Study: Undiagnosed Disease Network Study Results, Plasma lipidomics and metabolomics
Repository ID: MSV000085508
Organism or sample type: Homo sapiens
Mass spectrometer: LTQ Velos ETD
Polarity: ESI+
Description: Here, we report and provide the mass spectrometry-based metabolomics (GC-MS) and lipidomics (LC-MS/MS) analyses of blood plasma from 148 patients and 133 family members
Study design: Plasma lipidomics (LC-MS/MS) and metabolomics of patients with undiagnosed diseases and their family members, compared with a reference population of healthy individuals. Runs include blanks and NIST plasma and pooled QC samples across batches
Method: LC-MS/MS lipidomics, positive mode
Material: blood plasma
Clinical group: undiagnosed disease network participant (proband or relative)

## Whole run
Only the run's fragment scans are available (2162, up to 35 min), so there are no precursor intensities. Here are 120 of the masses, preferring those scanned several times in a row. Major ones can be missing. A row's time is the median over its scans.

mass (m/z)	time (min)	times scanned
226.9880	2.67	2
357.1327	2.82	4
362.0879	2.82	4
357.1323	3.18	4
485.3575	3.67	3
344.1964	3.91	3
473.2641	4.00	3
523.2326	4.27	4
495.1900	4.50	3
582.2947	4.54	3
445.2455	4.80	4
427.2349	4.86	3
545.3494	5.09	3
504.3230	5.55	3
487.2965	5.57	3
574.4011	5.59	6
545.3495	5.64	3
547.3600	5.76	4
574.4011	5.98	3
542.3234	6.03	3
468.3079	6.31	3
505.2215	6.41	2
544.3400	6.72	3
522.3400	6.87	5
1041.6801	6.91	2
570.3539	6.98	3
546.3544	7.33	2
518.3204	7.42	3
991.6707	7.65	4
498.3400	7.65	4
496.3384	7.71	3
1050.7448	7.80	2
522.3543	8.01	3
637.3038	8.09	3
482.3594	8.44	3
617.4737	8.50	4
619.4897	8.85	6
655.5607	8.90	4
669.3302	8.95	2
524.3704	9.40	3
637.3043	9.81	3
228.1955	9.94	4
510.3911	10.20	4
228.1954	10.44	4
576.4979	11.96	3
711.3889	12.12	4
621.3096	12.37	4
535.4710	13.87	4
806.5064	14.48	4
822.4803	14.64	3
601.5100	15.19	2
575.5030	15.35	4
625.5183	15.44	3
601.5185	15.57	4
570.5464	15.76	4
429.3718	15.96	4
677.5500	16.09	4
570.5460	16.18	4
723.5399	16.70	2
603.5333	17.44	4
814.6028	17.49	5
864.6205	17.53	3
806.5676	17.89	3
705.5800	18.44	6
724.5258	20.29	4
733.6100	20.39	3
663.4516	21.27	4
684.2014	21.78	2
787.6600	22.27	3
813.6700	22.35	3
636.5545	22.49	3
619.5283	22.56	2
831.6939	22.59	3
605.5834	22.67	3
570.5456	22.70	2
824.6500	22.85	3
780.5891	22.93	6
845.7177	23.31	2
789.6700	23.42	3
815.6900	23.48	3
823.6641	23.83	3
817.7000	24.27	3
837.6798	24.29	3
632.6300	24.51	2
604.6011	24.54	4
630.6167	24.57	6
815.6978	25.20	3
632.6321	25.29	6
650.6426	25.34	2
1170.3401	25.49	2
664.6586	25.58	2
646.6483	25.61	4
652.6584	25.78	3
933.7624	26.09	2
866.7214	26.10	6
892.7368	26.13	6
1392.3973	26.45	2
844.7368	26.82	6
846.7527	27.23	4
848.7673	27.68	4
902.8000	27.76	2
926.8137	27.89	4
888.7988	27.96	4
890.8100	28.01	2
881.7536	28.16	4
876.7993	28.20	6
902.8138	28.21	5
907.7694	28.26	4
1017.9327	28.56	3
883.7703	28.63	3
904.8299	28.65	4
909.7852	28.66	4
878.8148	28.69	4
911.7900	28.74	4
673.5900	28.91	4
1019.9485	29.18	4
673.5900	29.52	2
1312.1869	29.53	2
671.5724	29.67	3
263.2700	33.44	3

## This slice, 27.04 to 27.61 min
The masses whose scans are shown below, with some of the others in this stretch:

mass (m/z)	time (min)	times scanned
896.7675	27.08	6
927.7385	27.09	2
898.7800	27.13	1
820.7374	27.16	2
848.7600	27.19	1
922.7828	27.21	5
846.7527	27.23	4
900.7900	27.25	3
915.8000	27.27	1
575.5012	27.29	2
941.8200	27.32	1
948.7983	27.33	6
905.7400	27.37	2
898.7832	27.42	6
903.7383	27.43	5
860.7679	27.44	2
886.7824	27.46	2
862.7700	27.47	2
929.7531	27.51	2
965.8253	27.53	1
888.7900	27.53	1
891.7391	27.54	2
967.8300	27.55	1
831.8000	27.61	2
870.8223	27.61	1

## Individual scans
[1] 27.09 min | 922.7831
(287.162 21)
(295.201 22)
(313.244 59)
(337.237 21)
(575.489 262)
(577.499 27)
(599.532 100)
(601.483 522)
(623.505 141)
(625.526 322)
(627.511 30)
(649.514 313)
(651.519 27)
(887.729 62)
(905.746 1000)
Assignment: Composition C59H104NO6+; not identified further.

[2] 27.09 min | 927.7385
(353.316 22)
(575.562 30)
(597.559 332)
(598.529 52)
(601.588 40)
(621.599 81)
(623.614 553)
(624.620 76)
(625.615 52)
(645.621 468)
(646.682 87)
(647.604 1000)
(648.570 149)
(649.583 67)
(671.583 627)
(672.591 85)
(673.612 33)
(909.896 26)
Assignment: Composition C59H100NaO6+; not identified further. A better scan would help confirm this.

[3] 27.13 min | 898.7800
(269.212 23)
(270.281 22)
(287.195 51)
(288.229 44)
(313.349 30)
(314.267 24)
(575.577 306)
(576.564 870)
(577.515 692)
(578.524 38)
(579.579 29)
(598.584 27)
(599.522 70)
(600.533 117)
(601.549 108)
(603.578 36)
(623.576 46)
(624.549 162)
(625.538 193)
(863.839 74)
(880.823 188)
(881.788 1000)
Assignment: Best ion formula, uncertain: C57H104NO6+. A better scan would help confirm this.

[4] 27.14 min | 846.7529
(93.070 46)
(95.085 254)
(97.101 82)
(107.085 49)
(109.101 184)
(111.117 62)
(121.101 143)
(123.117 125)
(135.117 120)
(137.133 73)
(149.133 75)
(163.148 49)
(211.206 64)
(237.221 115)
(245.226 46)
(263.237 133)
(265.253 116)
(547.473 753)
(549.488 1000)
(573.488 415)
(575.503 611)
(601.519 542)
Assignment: Level 3: TG 50:3 | C53H96O6 | [M+NH4]+. Sum composition; the individual chains are not resolved.
Fragment ions: m/z 601.519 C39H69O4+; m/z 575.503 C37H67O4+; m/z 573.488 C37H65O4+; m/z 549.488 C35H65O4+; m/z 547.473 C35H63O4+; m/z 265.253 C18H33O+; m/z 263.237 C18H31O+; m/z 245.226 C18H29+; m/z 237.221 C16H29O+; m/z 211.206 C14H27O+; m/z 163.148 C12H19+; m/z 149.133 C11H17+; m/z 137.133 C10H17+; m/z 135.117 C10H15+; m/z 123.117 C9H15+; m/z 121.101 C9H13+; m/z 111.117 C8H15+; m/z 109.101 C8H13+; m/z 107.085 C8H11+; m/z 97.101 C7H13+; m/z 95.085 C7H11+; m/z 93.070 C7H9+

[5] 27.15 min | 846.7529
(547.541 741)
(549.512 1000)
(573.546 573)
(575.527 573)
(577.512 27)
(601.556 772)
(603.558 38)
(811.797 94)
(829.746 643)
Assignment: Best ion formula, uncertain: C53H100NO6+.
Fragment ions: m/z 601.556 C40H73O3+; m/z 575.527 C37H69NO3+•; m/z 573.546 C35H73O5+

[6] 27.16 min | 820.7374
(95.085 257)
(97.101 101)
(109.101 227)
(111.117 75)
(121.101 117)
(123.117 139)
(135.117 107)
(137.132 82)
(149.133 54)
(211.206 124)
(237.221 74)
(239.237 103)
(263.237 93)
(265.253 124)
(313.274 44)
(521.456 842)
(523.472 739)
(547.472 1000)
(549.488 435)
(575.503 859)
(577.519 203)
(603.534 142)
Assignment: Lipid: TG 48:2 (C51H94O6, [M+NH4]+).
Fragment ions: m/z 603.534 C39H71O4+; m/z 577.519 C37H69O4+; m/z 575.503 C37H67O4+; m/z 549.488 C35H65O4+; m/z 547.472 C35H63O4+; m/z 523.472 C33H63O4+; m/z 521.456 C33H61O4+; m/z 313.274 C19H37O3+; m/z 265.253 C18H33O+; m/z 263.237 C18H31O+; m/z 239.237 C16H31O+; m/z 237.221 C16H29O+; m/z 211.206 C14H27O+; m/z 149.133 C11H17+; m/z 137.132 C10H17+; m/z 135.117 C10H15+; m/z 123.117 C9H15+; m/z 121.101 C9H13+; m/z 111.117 C8H15+; m/z 109.101 C8H13+; m/z 97.101 C7H13+; m/z 95.085 C7H11+

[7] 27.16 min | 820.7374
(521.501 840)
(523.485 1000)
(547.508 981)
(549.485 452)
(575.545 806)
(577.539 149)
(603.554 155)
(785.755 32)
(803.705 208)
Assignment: Best ion formula, uncertain: C51H98NO6+.

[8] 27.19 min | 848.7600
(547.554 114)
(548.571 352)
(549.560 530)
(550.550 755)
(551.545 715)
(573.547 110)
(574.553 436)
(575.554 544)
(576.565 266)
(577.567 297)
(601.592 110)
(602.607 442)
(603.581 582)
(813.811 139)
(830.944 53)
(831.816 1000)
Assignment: Composition C53H100NO6+; not identified further. The selected precursor is its M+2 isotope peak.

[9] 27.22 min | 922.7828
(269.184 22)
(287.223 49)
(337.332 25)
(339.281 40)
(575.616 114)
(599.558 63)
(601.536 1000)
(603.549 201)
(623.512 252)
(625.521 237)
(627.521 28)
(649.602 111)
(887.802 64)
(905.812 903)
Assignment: Composition C59H104NO6+; not identified further.

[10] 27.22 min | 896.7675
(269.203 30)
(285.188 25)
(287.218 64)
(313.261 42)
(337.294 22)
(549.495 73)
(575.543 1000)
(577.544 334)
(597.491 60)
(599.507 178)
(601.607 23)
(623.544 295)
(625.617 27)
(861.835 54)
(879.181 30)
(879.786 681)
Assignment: Best ion formula, uncertain: C57H102NO6+.
Fragment ions: m/z 575.543 C41H69N+•

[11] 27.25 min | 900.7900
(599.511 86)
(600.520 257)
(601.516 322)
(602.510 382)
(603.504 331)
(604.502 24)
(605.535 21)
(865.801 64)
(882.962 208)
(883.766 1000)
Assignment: Composition C57H104NO6+; not identified further. The selected precursor is its M+2 isotope peak.

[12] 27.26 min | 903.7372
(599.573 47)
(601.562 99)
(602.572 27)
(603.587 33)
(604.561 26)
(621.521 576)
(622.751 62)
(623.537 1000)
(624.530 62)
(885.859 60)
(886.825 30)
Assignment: Ion C57H100NaO6+, likely [M+Na]+ of C57H100O6; structure open. Class: Glycerolipids. A better scan would help confirm this.

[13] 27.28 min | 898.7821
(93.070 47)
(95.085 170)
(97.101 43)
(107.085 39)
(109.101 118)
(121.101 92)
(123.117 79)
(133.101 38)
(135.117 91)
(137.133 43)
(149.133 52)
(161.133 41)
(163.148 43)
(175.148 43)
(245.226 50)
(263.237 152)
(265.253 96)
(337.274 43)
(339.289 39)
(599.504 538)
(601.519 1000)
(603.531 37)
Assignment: Appears at about the same time as scan 12, and together they fit one molecule, C57H100O6, as [M+Na]+ there and [M+NH4]+ here. Lipid: TG 54:5 (C57H100O6, [M+NH4]+).
Fragment ions: m/z 601.519 C39H69O4+; m/z 599.504 C39H67O4+; m/z 337.274 C21H37O3+; m/z 265.253 C18H33O+; m/z 263.237 C18H31O+; m/z 245.226 C18H29+; m/z 175.148 C13H19+; m/z 163.148 C12H19+; m/z 161.133 C12H17+; m/z 149.133 C11H17+; m/z 137.133 C10H17+; m/z 135.117 C10H15+; m/z 123.117 C9H15+; m/z 121.101 C9H13+; m/z 109.101 C8H13+; m/z 97.101 C7H13+; m/z 95.085 C7H11+; m/z 93.070 C7H9+

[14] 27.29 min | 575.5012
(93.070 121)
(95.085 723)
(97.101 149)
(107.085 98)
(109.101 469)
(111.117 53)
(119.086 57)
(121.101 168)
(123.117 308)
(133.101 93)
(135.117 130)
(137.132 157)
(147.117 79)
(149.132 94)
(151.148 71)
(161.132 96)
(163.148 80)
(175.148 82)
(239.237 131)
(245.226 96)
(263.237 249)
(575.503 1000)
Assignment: Composition C37H67O4+; not identified further. Class: Glycerolipids.
Fragment ions: m/z 575.503 C37H67O4+ (precursor); m/z 263.237 C18H31O+; m/z 245.226 C18H29+; m/z 239.237 C16H31O+; m/z 175.148 C13H19+; m/z 163.148 C12H19+; m/z 161.132 C12H17+; m/z 151.148 C11H19+; m/z 149.132 C11H17+; m/z 147.117 C11H15+; m/z 137.132 C10H17+; m/z 135.117 C10H15+; m/z 133.101 C10H13+; m/z 123.117 C9H15+; m/z 121.101 C9H13+; m/z 119.086 C9H11+; m/z 111.117 C8H15+; m/z 109.101 C8H13+; m/z 107.085 C8H11+; m/z 97.101 C7H13+; m/z 95.085 C7H11+; m/z 93.070 C7H9+

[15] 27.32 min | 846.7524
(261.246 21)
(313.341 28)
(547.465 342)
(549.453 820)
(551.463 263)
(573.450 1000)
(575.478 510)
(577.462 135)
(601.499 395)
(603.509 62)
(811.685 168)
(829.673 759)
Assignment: Best ion formula, uncertain: C53H100NO6+. Some main peaks are unassigned, so the spectrum may be mixed.

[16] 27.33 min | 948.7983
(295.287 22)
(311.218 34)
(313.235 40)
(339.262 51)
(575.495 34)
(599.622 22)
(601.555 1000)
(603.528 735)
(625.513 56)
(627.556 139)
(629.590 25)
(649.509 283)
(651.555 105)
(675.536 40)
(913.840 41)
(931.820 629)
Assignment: Best ion formula, uncertain: C61H106NO6+.

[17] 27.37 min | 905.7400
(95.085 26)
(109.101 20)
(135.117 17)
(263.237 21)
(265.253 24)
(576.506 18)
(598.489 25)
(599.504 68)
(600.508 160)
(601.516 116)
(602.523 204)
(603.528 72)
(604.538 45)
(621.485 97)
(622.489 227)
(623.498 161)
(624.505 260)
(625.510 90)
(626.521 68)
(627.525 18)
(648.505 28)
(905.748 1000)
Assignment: Small ions: 135.117 C10H15+, 109.101 C8H13+, 95.085 C7H11+. No formula scored well. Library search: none.

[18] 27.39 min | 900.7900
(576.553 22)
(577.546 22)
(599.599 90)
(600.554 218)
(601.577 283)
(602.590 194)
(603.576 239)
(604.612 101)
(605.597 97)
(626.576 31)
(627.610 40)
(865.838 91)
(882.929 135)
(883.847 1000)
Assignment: Best ion formula, uncertain: C57H104NO6+. The selected precursor is its M+2 isotope peak.

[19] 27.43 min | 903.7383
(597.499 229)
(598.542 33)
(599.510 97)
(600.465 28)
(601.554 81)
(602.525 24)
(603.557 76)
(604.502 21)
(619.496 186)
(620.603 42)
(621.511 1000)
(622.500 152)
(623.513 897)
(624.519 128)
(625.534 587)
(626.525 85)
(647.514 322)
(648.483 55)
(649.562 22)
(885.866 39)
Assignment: Comes out with scan 13, and together they fit one molecule, C57H100O6, as [M+NH4]+ there and [M+Na]+ here. So this ion is probably C57H100NaO6+.
Fragment ions: m/z 625.534 C36H74NaO6+; m/z 621.511 C38H69O6+; m/z 603.557 C36H75O6+; m/z 597.499 C41H66NaO+

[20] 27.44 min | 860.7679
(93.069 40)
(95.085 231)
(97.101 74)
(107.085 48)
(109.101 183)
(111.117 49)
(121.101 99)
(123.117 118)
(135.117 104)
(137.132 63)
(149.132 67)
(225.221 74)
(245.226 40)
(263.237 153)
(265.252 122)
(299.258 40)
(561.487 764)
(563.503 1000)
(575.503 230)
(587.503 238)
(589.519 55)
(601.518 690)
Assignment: triacylglycerol; TG 51:3; C54H98O6; [M+NH4]+.
Fragment ions: m/z 601.518 C39H69O4+; m/z 589.519 C38H69O4+; m/z 587.503 C38H67O4+; m/z 575.503 C37H67O4+; m/z 563.503 C36H67O4+; m/z 561.487 C36H65O4+; m/z 299.258 C18H35O3+; m/z 265.252 C18H33O+; m/z 263.237 C18H31O+; m/z 245.226 C18H29+; m/z 225.221 C15H29O+; m/z 149.132 C11H17+; m/z 137.132 C10H17+; m/z 135.117 C10H15+; m/z 123.117 C9H15+; m/z 121.101 C9H13+; m/z 111.117 C8H15+; m/z 109.101 C8H13+; m/z 107.085 C8H11+; m/z 97.101 C7H13+; m/z 95.085 C7H11+; m/z 93.069 C7H9+

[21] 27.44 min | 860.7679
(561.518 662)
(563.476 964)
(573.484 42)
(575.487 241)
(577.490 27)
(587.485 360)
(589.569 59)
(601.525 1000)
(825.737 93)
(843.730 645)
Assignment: Best ion formula, uncertain: C54H102NO6+. A better scan would help confirm this.

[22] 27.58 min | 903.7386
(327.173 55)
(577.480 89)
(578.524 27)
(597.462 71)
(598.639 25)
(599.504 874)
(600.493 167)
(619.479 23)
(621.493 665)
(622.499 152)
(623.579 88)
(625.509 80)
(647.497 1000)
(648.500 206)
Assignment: This mass peaks at the same time as that of scan 13, and together they fit one molecule, C57H100O6, as [M+NH4]+ there and [M+Na]+ here. The ion is then C57H100NaO6+.

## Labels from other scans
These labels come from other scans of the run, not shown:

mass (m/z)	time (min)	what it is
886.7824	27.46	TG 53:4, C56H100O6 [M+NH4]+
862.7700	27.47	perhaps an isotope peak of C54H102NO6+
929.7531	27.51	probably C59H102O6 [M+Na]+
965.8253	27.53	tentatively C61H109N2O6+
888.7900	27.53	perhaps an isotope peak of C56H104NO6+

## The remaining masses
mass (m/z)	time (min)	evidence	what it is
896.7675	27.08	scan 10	tentatively C57H102NO6+
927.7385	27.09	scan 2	probably C59H100NaO6+
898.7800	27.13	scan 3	tentatively C57H104NO6+
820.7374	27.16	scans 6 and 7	TG 48:2, C51H94O6 [M+NH4]+
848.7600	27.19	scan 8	perhaps an isotope peak of C53H100NO6+
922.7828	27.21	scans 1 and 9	probably C59H104NO6+
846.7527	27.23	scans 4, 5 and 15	TG 50:3, C53H96O6 [M+NH4]+
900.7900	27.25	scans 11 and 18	perhaps an isotope peak of C57H104NO6+
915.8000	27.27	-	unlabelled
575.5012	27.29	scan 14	C37H67O4+
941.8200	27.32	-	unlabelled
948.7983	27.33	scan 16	tentatively C61H106NO6+
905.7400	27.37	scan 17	unlabelled
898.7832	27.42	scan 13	TG 54:5, C57H100O6 [M+NH4]+
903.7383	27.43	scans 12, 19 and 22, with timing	probably [M+Na]+ of the molecule that gives 898.7832 (TG 54:5)
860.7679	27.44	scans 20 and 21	TG 51:3, C54H98O6 [M+NH4]+
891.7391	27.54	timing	probably [M+Na]+ of the molecule that gives 886.7824 (TG 53:4)
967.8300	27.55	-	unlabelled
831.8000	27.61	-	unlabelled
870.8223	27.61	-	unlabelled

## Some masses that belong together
- At 27.42 min, 2 masses probably come from one molecule, TG 54:5 (C57H100O6): 898.7832 [M+NH4]+ and 903.7383 [M+Na]+.
- At 27.46 min, 2 masses probably come from one molecule, TG 53:4 (C56H100O6): 886.7824 [M+NH4]+ and 891.7391 [M+Na]+.